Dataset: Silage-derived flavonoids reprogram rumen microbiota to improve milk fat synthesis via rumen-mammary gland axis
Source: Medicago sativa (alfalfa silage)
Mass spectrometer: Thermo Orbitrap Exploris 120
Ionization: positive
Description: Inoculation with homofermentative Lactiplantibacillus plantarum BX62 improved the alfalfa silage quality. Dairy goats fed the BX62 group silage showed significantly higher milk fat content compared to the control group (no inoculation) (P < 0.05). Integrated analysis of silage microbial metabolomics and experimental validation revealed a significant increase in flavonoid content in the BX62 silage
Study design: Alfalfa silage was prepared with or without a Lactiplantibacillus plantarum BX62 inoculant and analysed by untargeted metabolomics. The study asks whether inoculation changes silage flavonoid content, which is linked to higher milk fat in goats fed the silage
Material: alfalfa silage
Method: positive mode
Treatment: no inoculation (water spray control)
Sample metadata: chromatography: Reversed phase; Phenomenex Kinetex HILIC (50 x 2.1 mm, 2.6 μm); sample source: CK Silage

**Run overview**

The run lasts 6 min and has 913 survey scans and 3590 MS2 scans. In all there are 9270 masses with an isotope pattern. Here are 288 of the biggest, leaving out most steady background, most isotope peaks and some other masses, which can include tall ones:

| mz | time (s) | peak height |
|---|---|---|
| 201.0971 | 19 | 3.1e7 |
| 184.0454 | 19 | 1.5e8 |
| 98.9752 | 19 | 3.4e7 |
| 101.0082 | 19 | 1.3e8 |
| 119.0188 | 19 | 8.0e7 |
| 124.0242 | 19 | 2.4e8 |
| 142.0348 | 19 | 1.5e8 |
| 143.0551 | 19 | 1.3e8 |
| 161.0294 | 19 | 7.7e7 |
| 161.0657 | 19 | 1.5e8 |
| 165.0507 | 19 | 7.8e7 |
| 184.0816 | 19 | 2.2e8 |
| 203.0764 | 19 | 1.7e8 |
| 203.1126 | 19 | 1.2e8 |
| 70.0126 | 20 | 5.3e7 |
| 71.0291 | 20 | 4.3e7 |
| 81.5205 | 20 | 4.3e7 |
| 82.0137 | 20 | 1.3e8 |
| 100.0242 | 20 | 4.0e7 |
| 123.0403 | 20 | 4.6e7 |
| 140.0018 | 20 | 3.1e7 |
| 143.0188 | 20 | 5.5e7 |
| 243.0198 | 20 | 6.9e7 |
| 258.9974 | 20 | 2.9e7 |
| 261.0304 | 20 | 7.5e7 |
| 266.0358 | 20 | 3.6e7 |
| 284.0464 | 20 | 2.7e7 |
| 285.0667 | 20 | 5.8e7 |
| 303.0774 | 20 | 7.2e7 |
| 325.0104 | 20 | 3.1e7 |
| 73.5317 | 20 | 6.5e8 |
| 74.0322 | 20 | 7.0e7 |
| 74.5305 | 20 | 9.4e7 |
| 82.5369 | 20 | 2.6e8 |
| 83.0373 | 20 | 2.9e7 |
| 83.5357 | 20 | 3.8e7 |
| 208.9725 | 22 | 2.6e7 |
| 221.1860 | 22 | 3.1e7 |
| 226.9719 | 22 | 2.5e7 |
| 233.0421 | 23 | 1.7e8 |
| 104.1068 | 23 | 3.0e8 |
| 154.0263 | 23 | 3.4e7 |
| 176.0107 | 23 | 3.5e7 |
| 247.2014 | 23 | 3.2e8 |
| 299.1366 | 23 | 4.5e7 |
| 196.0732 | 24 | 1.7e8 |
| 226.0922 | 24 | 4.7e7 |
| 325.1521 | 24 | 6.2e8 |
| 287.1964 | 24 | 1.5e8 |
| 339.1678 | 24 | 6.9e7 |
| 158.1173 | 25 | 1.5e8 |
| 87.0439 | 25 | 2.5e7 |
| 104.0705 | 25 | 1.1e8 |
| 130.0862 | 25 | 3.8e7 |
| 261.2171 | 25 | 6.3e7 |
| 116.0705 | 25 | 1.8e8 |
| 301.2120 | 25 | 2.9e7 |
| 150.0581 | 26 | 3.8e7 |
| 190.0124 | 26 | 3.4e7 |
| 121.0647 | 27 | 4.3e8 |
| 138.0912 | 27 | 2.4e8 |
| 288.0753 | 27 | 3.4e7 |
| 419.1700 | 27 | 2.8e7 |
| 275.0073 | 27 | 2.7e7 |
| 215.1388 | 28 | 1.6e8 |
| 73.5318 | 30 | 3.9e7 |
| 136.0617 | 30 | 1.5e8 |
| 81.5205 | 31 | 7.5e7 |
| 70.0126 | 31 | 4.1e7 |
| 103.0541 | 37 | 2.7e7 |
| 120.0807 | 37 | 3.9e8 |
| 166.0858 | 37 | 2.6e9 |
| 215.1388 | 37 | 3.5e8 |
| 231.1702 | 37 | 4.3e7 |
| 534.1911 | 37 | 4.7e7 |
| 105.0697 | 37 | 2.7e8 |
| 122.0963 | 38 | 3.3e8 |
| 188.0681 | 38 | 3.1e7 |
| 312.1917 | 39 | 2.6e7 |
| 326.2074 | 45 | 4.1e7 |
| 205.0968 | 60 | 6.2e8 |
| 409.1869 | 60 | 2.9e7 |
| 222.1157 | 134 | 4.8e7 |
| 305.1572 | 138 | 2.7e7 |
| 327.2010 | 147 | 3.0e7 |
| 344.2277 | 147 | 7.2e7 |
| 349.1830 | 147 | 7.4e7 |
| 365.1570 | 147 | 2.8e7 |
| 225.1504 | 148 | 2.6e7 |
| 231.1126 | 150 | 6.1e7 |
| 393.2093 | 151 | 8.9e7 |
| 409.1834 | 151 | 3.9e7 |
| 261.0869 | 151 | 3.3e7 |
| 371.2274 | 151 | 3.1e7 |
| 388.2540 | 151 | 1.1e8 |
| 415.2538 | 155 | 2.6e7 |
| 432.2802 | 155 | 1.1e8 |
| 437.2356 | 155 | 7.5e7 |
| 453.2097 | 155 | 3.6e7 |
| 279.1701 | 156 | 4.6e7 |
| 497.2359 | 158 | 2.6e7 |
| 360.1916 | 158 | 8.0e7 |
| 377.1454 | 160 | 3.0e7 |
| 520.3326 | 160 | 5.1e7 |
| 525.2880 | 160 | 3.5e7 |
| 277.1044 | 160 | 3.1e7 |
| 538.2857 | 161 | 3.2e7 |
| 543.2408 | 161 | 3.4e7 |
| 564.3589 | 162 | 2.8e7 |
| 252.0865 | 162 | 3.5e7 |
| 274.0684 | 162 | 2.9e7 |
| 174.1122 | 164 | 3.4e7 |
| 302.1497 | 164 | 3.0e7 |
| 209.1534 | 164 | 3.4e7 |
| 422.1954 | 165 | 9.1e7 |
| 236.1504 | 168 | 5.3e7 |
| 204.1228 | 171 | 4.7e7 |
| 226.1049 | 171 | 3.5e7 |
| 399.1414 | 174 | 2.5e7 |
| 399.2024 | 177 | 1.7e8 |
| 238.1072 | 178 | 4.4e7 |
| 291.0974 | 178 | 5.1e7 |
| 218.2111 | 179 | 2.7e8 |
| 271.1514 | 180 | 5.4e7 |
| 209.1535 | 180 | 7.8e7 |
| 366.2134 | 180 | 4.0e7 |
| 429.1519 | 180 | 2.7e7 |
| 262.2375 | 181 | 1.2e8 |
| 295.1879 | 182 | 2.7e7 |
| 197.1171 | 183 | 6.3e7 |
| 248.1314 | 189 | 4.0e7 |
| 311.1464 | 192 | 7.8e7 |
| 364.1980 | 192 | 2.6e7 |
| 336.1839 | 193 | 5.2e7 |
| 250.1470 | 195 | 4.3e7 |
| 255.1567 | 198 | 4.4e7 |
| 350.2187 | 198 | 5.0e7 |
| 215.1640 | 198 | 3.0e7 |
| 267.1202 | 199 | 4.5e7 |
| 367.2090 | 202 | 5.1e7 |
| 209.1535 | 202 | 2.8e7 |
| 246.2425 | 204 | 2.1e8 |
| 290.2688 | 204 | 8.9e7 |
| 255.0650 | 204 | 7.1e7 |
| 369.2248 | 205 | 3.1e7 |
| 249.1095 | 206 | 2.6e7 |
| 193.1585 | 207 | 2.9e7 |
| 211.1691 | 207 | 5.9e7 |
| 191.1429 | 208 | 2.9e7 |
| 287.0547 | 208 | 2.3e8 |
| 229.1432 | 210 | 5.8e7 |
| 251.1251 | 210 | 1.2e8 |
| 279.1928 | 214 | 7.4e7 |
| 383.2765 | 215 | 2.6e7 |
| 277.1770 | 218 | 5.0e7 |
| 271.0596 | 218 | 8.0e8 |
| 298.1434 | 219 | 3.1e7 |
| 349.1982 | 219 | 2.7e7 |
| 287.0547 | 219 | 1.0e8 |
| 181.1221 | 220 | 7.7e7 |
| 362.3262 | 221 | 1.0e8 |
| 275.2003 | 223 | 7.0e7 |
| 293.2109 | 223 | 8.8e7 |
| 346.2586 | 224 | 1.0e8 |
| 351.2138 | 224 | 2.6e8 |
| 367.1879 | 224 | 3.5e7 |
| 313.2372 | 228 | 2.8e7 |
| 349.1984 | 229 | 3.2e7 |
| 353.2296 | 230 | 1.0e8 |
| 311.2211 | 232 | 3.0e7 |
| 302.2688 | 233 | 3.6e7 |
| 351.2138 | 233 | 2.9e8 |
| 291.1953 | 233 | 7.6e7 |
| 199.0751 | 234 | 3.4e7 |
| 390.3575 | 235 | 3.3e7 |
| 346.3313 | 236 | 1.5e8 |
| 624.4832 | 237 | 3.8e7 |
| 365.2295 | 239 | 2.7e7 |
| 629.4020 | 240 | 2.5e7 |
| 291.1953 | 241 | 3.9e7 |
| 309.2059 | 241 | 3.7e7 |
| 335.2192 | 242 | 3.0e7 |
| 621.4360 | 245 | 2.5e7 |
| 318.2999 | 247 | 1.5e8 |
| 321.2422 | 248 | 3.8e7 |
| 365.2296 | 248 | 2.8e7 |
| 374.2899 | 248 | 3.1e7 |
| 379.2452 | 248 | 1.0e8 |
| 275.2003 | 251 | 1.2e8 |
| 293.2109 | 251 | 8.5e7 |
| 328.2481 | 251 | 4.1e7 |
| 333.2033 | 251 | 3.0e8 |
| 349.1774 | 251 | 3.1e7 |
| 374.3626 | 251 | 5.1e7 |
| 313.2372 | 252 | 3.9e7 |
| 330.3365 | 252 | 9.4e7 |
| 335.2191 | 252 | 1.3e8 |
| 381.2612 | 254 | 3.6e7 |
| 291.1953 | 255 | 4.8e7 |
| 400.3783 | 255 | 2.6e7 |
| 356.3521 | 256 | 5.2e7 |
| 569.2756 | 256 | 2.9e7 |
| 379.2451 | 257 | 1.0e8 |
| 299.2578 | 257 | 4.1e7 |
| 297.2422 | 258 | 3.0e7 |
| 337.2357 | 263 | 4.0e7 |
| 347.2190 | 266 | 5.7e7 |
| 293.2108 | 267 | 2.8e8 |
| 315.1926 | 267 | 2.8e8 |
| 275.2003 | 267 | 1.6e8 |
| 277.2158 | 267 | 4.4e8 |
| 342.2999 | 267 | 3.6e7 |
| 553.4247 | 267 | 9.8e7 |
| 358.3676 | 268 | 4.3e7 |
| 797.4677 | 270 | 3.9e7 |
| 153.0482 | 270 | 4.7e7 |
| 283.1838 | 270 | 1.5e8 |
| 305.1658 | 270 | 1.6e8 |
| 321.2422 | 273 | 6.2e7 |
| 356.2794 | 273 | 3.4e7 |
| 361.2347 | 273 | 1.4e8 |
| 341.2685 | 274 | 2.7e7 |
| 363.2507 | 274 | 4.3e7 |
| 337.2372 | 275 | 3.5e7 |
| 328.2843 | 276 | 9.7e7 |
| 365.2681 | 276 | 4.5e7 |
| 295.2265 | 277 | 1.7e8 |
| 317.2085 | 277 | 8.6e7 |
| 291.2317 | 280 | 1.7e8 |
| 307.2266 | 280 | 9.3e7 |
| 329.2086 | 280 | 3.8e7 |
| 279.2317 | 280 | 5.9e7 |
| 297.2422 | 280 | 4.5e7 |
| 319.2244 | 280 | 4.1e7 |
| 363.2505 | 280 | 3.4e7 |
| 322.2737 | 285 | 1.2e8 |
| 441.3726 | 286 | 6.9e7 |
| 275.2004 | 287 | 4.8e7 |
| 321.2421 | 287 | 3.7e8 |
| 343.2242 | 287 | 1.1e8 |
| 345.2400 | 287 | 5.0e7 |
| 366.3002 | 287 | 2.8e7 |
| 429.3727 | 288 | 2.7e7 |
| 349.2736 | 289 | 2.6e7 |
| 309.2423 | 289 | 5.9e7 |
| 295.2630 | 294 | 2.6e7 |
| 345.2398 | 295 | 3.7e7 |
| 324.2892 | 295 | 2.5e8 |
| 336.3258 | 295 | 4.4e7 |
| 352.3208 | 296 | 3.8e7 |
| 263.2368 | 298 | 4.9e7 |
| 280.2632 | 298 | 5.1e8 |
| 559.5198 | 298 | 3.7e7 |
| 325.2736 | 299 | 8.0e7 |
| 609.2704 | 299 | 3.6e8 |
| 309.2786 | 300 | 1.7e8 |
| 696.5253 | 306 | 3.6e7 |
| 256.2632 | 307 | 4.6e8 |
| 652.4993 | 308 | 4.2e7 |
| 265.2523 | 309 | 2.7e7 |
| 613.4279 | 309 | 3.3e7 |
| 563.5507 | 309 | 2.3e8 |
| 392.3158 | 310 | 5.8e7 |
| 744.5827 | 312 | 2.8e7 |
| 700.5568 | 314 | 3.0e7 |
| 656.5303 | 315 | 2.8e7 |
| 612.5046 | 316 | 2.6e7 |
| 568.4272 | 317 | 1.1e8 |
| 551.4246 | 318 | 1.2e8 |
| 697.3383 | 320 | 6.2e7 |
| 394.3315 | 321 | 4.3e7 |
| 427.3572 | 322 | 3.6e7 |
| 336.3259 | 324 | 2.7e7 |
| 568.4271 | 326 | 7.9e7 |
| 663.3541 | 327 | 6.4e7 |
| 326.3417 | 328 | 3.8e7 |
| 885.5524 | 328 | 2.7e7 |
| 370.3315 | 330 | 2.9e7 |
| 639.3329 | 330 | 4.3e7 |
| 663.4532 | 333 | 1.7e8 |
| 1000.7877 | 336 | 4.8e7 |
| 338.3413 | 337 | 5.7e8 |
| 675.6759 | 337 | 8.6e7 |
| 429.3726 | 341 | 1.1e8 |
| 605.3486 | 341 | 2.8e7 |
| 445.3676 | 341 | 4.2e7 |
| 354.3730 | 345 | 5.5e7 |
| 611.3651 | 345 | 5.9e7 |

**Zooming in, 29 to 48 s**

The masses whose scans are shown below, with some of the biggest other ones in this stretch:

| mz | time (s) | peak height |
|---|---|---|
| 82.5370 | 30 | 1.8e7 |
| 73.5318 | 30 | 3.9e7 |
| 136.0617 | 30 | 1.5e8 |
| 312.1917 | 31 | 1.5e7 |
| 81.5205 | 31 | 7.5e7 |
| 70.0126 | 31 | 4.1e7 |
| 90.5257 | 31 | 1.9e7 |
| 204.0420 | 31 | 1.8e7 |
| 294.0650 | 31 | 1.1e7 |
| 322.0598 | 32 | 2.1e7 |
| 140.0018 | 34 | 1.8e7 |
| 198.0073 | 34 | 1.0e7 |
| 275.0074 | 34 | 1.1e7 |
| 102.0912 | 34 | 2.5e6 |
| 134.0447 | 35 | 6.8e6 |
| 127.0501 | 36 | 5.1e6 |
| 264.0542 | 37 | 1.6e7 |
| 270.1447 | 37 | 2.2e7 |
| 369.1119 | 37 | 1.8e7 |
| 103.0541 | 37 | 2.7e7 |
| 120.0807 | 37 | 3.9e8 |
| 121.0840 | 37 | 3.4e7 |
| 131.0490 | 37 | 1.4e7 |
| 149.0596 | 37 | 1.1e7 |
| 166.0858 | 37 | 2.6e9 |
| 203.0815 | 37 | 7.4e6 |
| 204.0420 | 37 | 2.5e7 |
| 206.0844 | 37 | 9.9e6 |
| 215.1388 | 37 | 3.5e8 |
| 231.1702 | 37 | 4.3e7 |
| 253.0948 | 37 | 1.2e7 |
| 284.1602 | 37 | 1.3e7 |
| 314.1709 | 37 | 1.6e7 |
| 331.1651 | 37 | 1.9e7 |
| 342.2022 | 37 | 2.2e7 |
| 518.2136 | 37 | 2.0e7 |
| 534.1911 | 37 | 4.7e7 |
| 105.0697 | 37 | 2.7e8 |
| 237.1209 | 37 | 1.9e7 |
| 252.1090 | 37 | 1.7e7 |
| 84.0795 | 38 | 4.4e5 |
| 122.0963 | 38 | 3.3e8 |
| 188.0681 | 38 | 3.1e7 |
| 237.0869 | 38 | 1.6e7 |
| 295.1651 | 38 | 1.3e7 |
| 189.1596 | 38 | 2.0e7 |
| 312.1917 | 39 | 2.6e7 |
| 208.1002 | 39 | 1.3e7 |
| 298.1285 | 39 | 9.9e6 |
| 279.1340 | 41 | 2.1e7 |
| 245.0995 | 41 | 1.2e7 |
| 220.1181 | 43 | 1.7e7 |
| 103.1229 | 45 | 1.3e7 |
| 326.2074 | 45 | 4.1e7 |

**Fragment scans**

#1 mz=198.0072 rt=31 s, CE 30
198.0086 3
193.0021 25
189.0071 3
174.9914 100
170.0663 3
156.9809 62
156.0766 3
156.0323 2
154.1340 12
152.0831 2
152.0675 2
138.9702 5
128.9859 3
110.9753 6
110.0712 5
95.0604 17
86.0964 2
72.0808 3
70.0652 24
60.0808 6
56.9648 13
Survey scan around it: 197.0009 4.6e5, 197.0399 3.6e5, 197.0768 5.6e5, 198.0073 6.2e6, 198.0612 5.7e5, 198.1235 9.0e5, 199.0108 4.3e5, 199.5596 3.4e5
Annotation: Reads as metal adduct ion.

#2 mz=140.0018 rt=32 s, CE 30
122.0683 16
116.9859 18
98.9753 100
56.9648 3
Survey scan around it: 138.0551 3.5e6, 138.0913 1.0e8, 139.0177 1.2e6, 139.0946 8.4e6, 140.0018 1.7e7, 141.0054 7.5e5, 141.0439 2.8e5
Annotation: Reads as inorganic or metal-containing ion. A better scan would help confirm this.

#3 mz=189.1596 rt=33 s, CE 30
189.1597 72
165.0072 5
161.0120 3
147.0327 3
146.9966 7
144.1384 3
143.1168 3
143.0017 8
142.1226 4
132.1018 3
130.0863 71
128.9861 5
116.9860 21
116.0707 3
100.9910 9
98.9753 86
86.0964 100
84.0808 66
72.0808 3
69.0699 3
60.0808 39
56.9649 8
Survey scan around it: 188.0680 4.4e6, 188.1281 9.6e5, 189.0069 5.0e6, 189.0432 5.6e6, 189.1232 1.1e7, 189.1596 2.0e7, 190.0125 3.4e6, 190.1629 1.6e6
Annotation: Ion formula C9H21N2O2+; adduct and structure open. Class: Carboxylic acids and derivatives.
Peak formulas, by exact mass:
60.0808: C3H10N+
84.0808: C5H10N+
86.0964: C5H12N+
130.0863: C6H12NO2+
189.1597: C9H21N2O2+ precursor

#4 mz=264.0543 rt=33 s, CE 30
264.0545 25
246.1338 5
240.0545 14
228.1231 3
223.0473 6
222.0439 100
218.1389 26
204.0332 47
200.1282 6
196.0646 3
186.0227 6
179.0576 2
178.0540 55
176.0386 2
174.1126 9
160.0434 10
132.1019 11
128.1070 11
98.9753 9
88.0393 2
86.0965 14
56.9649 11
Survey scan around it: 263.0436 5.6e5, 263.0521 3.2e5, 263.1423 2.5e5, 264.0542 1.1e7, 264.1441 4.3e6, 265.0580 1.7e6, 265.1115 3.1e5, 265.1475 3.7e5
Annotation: Neutral losses: C2H2O to 222.0439, C2H4O2 to 204.0332, C3H2O3 to 178.0540. By mass alone: 128.1070 C7H14NO+, 86.0965 C5H12N+. Formula: undetermined. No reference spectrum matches.

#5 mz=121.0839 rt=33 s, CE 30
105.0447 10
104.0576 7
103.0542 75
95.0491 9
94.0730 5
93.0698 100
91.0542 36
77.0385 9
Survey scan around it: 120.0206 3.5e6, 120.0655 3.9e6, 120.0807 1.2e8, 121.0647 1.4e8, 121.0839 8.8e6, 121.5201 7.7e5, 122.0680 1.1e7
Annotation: Tentative composition C8H10N+. What was isolated is the M+1 isotope of that ion. The spectrum may be mixed.

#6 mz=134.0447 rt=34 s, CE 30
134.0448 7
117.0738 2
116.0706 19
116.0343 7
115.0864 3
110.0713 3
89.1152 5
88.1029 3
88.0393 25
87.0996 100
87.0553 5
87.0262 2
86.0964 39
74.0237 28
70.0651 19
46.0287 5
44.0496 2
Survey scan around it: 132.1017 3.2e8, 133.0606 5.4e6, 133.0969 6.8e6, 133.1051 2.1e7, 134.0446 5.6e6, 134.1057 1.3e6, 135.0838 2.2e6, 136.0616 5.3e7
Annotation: Ion formula C4H8NO4+; adduct and structure open. Much of the strong signal is not assigned to this ion.

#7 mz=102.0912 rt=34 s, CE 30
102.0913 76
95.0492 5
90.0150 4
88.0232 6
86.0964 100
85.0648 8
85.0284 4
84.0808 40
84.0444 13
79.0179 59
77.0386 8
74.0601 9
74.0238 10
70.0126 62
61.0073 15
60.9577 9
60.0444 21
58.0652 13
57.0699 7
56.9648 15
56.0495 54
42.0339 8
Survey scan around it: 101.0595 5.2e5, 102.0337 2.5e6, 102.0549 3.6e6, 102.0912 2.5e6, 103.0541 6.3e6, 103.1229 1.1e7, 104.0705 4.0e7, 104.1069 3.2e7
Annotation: Ion formula C5H12NO+; adduct and structure open. The spectrum may be mixed.

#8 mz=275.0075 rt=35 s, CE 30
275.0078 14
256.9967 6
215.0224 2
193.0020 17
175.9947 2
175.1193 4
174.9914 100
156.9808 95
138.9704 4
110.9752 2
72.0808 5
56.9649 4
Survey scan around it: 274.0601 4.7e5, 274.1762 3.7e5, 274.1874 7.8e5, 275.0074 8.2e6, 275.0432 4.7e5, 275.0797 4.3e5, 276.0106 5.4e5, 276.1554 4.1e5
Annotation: Reads as metal adduct ion.

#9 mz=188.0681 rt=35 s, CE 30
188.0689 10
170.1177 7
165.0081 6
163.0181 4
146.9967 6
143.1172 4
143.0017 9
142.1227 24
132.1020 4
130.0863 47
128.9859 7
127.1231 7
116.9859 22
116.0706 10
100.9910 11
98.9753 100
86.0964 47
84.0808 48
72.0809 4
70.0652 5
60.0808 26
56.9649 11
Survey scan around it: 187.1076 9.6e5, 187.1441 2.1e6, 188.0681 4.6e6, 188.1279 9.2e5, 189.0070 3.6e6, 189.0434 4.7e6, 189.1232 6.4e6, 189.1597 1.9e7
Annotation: Ion formula C9H11NNaO2+; adduct and structure open. Another ion of the same compound would help confirm this. Much of the strong signal is not assigned to this ion.

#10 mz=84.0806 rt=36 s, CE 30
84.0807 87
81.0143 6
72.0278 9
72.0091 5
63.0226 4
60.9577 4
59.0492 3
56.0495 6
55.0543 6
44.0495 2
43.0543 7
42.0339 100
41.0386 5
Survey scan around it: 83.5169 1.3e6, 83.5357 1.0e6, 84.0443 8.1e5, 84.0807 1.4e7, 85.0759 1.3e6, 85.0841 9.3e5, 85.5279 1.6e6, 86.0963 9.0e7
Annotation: Ion formula C5H10N+; adduct and structure open. Class: Organonitrogen compounds. Possibly formed in the source.
Peak formulas, by exact mass:
41.0386: C3H5+
42.0339: C2H4N+
43.0543: C3H7+
55.0543: C4H7+
56.0495: C3H6N+
84.0807: C5H10N+ precursor

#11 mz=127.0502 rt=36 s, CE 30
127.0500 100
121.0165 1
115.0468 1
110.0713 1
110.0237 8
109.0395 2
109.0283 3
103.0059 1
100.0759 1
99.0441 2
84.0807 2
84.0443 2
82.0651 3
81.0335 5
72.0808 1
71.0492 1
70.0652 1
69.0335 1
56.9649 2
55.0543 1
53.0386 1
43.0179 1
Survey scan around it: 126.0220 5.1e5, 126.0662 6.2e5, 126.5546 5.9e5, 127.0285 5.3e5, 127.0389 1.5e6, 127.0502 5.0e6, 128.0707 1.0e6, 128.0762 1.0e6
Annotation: Likely formula C5H6N2O2 ([M+H]+, ion C5H7N2O2+).

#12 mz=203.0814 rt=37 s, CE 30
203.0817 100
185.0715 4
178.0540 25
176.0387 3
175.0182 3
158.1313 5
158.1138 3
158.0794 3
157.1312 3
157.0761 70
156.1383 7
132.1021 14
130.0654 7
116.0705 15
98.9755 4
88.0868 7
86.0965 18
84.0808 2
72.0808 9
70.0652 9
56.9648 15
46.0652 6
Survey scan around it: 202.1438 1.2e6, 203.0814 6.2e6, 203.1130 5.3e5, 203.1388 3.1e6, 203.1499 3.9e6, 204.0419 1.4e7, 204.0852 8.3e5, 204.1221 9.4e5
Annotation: Likely formula C11H10N2O2 ([M+H]+, ion C11H11N2O2+). The spectrum may be mixed.

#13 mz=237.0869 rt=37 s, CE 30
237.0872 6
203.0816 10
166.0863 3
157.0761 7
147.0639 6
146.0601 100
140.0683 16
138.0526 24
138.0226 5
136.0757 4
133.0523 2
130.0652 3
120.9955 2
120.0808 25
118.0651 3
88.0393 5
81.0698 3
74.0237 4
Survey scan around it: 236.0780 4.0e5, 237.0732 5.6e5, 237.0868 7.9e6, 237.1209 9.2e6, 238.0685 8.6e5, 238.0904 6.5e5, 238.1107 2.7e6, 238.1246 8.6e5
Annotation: Tentative composition C11H13N2O4+. The spectrum may be mixed.
Candidates, with the chance of each:
0.14 3-(5-hydroxy-1H-indol-3-yl)-2-oxopropanoic acid, O=C(O)C(=O)Cc1c[nH]c2ccc(O)cc12 as [M+NH4]+
0.04 Formylkynurenine, NC(CC(=O)c1ccccc1NC=O)C(=O)O as [M+H]+
0.82 not listed
Peak formulas, by exact mass:
88.0393: C3H6NO2+
120.0808: C8H10N+
136.0757: C8H10NO+
146.0601: C9H8NO+
157.0761: C10H9N2+
237.0872: C11H13N2O4+ precursor

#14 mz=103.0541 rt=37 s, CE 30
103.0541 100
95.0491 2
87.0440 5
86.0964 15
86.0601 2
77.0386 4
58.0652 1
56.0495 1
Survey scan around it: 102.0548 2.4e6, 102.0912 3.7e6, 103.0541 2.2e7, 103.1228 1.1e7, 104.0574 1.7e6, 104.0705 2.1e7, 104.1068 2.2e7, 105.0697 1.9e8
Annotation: By mass alone: 77.0386 C6H5+. Formula: undetermined. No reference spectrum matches.

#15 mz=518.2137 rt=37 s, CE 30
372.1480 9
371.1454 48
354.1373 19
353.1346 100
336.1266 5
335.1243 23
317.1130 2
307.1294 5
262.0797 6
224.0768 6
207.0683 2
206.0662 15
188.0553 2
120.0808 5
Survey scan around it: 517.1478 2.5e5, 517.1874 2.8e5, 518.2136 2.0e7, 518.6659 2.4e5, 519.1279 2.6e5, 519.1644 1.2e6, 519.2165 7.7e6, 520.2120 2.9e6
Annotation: By mass alone: 120.0808 C8H10N+. Candidate ion formulas, none certain: C25H32N3O9+ 0.10. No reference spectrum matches.

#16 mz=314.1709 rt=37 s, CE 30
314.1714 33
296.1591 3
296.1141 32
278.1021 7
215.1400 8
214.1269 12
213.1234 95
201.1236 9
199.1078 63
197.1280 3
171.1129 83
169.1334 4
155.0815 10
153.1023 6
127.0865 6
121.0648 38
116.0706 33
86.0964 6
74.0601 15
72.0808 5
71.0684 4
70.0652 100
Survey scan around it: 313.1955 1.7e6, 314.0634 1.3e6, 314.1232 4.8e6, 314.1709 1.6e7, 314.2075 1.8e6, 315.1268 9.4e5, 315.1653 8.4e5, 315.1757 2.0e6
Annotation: [M+H]+ of C14H23N3O5; probably Thr-Pro-Pro, CC(O)C(N)C(=O)N1CCCC1C(=O)N1CCCC1C(=O)O or a near isomer. Class: Polypeptides.
Peak formulas, by exact mass:
70.0652: C4H8N+
72.0808: C4H10N+
74.0601: C3H8NO+
86.0964: C5H12N+
116.0706: C5H10NO2+
121.0648: C8H9O+
127.0865: C6H11N2O+
153.1023: C8H13N2O+
155.0815: C7H11N2O2+
171.1129: C8H15N2O2+
199.1078: C9H15N2O3+
201.1236: C9H17N2O3+
213.1234: C10H17N2O3+
215.1400: C10H19N2O3+
314.1714: C14H24N3O5+ precursor

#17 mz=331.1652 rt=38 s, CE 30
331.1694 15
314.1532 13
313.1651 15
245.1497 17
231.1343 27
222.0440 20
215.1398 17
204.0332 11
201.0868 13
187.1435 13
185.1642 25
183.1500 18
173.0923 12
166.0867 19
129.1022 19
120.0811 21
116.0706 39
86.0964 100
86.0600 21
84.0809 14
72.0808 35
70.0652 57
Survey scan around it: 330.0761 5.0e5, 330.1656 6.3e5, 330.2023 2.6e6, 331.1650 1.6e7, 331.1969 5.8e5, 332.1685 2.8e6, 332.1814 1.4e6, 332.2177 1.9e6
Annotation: [2M+H]+ of C9H11NO2, probably Phenylalanine, NC(Cc1ccccc1)C(=O)O. Another ion of the same compound would help confirm this.
Peak formulas, by exact mass:
70.0652: C4H8N+
72.0808: C4H10N+
84.0809: C5H10N+
86.0600: C4H8NO+
86.0964: C5H12N+
116.0706: C5H10NO2+
120.0811: C8H10N+ phenylalanine immonium
129.1022: C6H13N2O+
166.0867: C9H12NO2+
173.0923: C7H13N2O3+
183.1500: C10H19N2O+
201.0868: C8H13N2O4+
215.1398: C10H19N2O3+
231.1343: C10H19N2O4+

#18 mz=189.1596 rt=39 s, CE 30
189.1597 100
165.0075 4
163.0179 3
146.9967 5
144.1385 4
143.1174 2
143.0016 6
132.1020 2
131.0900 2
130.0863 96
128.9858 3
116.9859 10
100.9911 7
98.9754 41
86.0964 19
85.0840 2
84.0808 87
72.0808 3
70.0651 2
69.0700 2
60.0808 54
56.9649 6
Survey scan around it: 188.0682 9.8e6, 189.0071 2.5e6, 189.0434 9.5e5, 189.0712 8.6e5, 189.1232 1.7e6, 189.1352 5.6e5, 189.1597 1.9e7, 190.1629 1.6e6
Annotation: C9H20N2O2, [M+H]+: Nepsilon,nepsilon,nepsilon-trimethyllysine or an isomer (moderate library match). C[N+](C)(C)CCCCC(N)C(=O)[O-].
Peak formulas, by exact mass:
60.0808: C3H10N+
84.0808: C5H10N+
86.0964: C5H12N+
130.0863: C6H12NO2+
144.1385: C8H18NO+
189.1597: C9H21N2O2+ precursor

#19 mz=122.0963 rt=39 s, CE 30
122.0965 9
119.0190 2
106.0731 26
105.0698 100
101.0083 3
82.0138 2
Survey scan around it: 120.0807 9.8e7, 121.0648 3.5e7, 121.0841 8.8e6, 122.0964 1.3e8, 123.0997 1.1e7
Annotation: Ion formula C8H12N+; adduct and structure open. Class: Benzene and substituted derivatives.
Peak formulas, by exact mass:
105.0698: C8H9+
122.0965: C8H12N+ precursor

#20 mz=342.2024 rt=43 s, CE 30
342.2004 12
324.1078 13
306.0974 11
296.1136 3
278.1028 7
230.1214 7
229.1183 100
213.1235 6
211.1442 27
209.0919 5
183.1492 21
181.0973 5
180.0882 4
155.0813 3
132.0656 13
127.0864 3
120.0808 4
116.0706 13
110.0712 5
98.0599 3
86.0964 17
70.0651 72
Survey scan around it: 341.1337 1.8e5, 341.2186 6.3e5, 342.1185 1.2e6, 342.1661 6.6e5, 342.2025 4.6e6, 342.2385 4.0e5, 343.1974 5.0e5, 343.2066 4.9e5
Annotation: Likely formula C16H27N3O5 ([M+H]+, ion C16H28N3O5+).
Candidates for C16H27N3O5 [M+H]+, with the chance of each:
0.09 CC(C)CC(N)C(=O)N1CCCC1C(=O)N1CC(O)CC1C(=O)O
0.03 CCC(C)C(N)C(=O)N1CCCC1C(=O)N1CC(O)CC1C(=O)O (in silico)
0.88 not listed
Peak formulas, by exact mass:
70.0651: C4H8N+
86.0964: C5H12N+
110.0712: C5H8N3+
116.0706: C5H10NO2+
120.0808: C8H10N+
132.0656: C5H10NO3+
181.0973: C9H13N2O2+
183.1492: C10H19N2O+
209.0919: C10H13N2O3+
211.1442: C11H19N2O2+
213.1235: C10H17N2O3+
229.1183: C10H17N2O4+
342.2004: C16H28N3O5+ precursor

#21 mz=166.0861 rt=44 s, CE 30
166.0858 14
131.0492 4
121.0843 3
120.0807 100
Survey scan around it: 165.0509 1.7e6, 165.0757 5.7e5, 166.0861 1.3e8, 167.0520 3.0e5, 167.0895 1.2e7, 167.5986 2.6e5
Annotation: Comes out with scan 17, and together they fit one molecule, C9H11NO2, as [2M+H]+ there and [M+H]+ here. Neutral formula C9H11NO2 ([M+H]+); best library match Phenylalanine, SMILES NC(Cc1ccccc1)C(=O)O. A positional isomer or stereoisomer could give the same spectrum.
Peak formulas, by exact mass:
120.0807: C8H10N+
131.0492: C9H7O+
166.0858: C9H12NO2+ precursor

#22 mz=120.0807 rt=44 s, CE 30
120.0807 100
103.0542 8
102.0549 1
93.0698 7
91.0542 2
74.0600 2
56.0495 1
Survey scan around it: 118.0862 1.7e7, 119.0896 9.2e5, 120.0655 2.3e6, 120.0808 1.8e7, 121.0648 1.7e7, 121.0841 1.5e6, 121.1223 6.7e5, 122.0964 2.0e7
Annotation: Ion formula C8H10N+; adduct and structure open. Possibly formed in the source.
Peak formulas, by exact mass:
56.0495: C3H6N+
91.0542: C7H7+
93.0698: C7H9+
103.0542: C8H7+
120.0807: C8H10N+ precursor

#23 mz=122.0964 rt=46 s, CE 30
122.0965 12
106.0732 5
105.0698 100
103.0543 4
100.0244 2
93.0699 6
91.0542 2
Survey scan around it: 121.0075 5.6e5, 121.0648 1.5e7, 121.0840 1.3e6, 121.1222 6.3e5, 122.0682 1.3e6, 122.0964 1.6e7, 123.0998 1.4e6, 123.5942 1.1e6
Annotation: Ion formula C8H12N+; adduct and structure open.
Peak formulas, by exact mass:
93.0699: C7H9+
105.0698: C8H9+
122.0965: C8H12N+ precursor

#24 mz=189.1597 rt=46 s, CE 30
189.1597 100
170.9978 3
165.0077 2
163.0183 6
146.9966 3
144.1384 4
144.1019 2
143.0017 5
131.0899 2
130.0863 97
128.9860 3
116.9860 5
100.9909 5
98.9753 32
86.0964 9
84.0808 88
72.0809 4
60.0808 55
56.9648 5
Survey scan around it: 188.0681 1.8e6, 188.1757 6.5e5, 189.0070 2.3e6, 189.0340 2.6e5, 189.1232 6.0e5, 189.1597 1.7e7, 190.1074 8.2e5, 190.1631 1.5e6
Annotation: [M+H]+, C9H20N2O2, C(CC[N+](C)(C)C)CC(N)C(=O)[O-], Nepsilon,nepsilon,nepsilon-trimethyllysine [level 2].
Peak formulas, by exact mass:
60.0808: C3H10N+ protonated trimethylamine
84.0808: C5H10N+
86.0964: C5H12N+
130.0863: C6H12NO2+
144.1384: C8H18NO+
189.1597: C9H21N2O2+ precursor

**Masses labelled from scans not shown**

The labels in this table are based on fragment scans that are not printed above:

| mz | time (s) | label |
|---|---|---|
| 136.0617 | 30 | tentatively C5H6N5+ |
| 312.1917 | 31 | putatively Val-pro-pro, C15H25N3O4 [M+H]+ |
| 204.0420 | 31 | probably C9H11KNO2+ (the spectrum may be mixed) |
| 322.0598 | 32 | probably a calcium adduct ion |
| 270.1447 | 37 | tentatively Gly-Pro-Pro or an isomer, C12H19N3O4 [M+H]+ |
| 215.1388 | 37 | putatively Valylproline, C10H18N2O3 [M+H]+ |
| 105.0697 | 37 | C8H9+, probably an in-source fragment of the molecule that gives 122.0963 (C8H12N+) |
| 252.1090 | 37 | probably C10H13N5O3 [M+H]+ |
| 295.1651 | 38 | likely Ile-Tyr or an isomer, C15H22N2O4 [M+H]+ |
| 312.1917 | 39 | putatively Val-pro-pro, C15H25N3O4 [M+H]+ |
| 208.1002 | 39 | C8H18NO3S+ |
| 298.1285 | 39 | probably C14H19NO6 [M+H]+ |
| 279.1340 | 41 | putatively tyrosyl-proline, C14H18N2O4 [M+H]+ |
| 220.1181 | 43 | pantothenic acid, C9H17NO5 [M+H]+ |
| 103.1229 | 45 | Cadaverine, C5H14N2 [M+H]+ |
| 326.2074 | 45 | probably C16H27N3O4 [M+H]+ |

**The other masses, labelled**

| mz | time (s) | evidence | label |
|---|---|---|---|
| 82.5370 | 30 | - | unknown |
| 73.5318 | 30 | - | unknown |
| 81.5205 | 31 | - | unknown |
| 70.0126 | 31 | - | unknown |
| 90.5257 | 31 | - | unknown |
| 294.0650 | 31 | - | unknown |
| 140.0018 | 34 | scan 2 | probably an inorganic or metal-containing ion |
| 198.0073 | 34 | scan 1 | probably a metal adduct ion |
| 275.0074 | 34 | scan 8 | probably a metal adduct ion |
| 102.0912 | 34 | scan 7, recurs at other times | probably C5H12NO+ (the spectrum may be mixed) (perhaps background, or a peak's tail) |
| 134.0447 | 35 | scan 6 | probably C4H8NO4+ (the spectrum may be mixed) |
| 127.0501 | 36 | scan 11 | probably C5H6N2O2 [M+H]+ |
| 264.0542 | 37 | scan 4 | unknown |
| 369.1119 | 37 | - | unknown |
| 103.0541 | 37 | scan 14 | unknown |
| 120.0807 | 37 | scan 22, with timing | C8H10N+, probably an in-source fragment of the molecule that gives 166.0858 (putatively Phenylalanine) |
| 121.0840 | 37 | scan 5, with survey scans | probably an isotope peak of 120.0807 |
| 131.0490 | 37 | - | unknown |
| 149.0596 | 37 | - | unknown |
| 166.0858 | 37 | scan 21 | putatively Phenylalanine, C9H11NO2 [M+H]+ |
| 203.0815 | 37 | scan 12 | probably C11H10N2O2 [M+H]+ (the spectrum may be mixed) |
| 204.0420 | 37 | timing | probably [M+K]+ of the molecule that gives 166.0858 (putatively Phenylalanine) |
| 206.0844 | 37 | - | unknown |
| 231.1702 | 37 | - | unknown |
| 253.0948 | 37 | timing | probably [M+K]+ of the molecule that gives 215.1388 (putatively Valylproline) |
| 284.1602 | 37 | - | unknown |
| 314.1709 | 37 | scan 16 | likely Thr-Pro-Pro or an isomer, C14H23N3O5 [M+H]+ |
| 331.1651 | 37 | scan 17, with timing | probably [2M+H]+ of the molecule that gives 166.0858 (putatively Phenylalanine) |
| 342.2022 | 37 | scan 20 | probably C16H27N3O5 [M+H]+ |
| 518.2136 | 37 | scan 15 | unknown |
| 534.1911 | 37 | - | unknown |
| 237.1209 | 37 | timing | probably [M+Na]+ of the molecule that gives 215.1388 (putatively Valylproline) |
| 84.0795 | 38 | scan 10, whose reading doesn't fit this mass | unknown |
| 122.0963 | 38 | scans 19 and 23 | C8H12N+ |
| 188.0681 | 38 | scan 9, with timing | probably [M+Na]+ of the molecule that gives 166.0858 (putatively Phenylalanine) |
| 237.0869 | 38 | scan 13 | tentatively C11H13N2O4+ (the spectrum may be mixed) |
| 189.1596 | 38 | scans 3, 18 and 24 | putatively Nepsilon,nepsilon,nepsilon-trimethyllysine, C9H20N2O2 [M+H]+ |
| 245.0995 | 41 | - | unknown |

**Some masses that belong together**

- At 37 s, 5 masses probably come from one molecule, putatively Phenylalanine (C9H11NO2): 166.0858 [M+H]+, 188.0681 [M+Na]+, 204.0420 [M+K]+, 331.1651 [2M+H]+ and 120.0807 fragment.
- At 37 s, 3 masses probably come from one molecule, putatively Valylproline (C10H18N2O3): 215.1388 [M+H]+, 237.1209 [M+Na]+ and 253.0948 [M+K]+.